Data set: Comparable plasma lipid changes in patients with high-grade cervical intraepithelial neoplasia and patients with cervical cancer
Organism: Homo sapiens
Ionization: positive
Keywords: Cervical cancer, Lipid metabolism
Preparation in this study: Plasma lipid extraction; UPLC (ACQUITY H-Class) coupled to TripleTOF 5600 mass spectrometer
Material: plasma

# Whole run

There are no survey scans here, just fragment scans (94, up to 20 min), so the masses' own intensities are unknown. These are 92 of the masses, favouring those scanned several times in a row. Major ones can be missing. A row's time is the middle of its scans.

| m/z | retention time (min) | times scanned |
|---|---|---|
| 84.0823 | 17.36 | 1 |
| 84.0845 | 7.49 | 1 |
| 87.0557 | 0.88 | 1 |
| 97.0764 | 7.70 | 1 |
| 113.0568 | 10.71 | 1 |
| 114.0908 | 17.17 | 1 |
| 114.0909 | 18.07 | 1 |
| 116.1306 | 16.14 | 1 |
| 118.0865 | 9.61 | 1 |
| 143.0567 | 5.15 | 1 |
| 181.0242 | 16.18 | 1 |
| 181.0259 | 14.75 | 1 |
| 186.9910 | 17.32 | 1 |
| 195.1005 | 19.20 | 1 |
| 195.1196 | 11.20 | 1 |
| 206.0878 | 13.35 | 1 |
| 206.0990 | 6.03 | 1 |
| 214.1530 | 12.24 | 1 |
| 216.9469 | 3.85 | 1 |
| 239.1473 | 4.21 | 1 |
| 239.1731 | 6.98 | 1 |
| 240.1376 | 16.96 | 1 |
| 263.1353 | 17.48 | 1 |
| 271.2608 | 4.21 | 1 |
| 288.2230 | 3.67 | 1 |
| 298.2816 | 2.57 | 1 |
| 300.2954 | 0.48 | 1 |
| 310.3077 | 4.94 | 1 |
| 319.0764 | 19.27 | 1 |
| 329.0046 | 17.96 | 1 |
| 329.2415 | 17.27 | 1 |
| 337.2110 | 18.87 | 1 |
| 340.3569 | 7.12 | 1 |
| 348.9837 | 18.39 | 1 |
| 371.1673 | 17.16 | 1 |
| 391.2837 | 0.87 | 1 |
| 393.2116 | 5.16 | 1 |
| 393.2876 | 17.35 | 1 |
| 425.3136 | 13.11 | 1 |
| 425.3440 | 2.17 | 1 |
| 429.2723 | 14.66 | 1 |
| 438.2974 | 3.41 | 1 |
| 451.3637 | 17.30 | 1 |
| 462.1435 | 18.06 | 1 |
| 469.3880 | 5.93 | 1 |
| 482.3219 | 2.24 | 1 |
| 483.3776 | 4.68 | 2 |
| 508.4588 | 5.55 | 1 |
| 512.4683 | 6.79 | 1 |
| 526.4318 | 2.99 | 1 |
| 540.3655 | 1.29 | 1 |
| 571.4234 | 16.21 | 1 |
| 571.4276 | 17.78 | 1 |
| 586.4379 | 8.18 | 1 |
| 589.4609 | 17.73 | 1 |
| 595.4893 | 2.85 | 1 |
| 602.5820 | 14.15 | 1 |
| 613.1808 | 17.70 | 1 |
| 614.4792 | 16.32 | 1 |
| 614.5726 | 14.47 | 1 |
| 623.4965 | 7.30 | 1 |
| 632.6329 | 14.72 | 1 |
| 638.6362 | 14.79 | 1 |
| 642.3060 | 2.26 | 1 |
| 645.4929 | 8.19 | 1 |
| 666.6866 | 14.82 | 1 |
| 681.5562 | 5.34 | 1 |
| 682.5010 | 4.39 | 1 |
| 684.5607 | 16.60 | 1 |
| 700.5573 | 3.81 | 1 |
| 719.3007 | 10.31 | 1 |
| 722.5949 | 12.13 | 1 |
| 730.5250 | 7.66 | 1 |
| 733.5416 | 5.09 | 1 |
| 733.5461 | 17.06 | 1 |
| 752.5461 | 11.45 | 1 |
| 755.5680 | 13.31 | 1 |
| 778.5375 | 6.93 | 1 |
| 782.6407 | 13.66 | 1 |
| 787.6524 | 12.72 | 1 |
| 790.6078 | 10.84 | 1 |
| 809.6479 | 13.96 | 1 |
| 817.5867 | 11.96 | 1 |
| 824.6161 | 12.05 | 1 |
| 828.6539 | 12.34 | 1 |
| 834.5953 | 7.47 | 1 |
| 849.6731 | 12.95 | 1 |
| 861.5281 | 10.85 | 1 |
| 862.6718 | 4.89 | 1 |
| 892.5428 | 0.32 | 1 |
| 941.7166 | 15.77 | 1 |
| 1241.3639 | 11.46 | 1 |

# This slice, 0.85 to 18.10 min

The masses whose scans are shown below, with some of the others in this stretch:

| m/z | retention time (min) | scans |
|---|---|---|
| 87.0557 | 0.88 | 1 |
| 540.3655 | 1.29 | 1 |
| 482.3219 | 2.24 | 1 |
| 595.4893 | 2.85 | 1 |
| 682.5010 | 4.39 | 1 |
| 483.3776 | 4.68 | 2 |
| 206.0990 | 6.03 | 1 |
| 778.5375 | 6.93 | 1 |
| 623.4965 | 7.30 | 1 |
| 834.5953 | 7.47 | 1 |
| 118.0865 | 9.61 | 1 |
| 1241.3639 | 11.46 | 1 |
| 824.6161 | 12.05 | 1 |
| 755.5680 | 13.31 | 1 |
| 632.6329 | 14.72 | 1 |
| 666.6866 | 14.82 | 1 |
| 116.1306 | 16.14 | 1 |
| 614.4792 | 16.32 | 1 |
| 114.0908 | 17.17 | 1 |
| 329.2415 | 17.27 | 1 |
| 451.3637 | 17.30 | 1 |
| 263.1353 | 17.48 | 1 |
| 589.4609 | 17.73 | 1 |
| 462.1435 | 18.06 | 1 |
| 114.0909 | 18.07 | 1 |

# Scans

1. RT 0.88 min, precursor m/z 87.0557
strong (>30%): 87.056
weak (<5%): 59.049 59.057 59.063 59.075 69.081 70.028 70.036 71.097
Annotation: Tentative composition C3H7N2O+.

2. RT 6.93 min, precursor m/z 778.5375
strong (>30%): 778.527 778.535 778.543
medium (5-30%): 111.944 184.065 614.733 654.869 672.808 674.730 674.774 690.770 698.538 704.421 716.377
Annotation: Tentative composition C44H77NO8P+. A better scan would help confirm this.

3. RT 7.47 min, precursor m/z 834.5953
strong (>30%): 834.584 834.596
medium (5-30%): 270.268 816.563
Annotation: Ion C44H84NO13+, likely [M+H]+ of C44H83NO13; structure open. A better scan would help confirm this.

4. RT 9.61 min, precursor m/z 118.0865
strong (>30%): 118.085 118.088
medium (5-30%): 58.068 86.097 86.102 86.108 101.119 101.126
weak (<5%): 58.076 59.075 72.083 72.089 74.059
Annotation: Tentative composition C5H12NO2+.

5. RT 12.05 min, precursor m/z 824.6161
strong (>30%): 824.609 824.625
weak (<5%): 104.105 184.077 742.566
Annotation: Ion C47H87NO8P+, likely [M+H]+ of C47H86NO8P; structure open.
Peak assignments:
- 824.625 precursor
- 824.609 precursor
- 184.077 C12H10NO+

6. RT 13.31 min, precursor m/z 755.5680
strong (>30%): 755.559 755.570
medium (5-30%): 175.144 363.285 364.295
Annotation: Tentative composition C42H80N2O7P+.
Peak assignments:
- 755.570 precursor
- 364.295 C19H43NO3P+
- 175.144 C8H19N2O2+

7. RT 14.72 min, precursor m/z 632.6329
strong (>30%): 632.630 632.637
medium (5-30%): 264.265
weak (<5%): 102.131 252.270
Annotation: Tentative composition C42H82NO2+.

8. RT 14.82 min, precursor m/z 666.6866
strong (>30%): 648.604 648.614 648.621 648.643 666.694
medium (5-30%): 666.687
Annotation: Reads as inorganic or metal-containing ion. A better scan would help confirm this.

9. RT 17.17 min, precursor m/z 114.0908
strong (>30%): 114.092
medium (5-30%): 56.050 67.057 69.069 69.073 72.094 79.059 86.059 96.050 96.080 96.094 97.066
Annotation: The ion is C6H12NO+.
Chance of each structure:
- Leucine, CC(C)CC(N)C(=O)O as [M+H-H2O]+ (18%)
- Caprolactam, OC1=NCCCCC1 as [M+H]+ (3%)
- other (79%)
Peak assignments:
- 114.092 precursor
- 97.066 C6H9O+ loss of NH3
- 96.080 C6H10N+ loss of H2O
- 86.059 C4H8NO+ loss of C2H4
- 69.069 C5H9+ loss of CH3NO
- 56.050 C3H6N+ loss of C3H6O

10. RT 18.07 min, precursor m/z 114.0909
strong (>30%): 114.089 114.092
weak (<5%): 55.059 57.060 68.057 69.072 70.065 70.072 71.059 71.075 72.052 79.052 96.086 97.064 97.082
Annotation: Ion C6H12NO+, likely [M+H]+ of C6H11NO; structure open.

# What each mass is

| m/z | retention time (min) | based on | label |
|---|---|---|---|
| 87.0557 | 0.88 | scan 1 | tentatively C3H7N2O+ |
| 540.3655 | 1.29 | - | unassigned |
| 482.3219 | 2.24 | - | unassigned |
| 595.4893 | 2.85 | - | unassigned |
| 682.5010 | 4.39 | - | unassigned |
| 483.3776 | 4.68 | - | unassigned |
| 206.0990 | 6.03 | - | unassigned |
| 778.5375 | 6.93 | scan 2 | tentatively C44H77NO8P+ |
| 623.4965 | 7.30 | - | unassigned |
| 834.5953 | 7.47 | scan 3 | probably C44H83NO13 [M+H]+ |
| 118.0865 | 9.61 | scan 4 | tentatively C5H12NO2+ |
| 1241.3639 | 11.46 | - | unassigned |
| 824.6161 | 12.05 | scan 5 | probably C47H86NO8P [M+H]+ |
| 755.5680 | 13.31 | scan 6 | tentatively C42H80N2O7P+ |
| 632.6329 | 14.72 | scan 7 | tentatively C42H82NO2+ |
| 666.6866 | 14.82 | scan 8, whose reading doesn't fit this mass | unassigned |
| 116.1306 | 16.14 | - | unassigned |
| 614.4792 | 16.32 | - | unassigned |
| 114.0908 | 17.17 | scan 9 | C6H12NO+ |
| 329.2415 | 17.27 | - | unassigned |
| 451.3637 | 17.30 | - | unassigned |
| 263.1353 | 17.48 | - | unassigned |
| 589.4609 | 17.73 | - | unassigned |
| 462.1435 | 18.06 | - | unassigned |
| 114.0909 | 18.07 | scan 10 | probably C6H11NO [M+H]+ |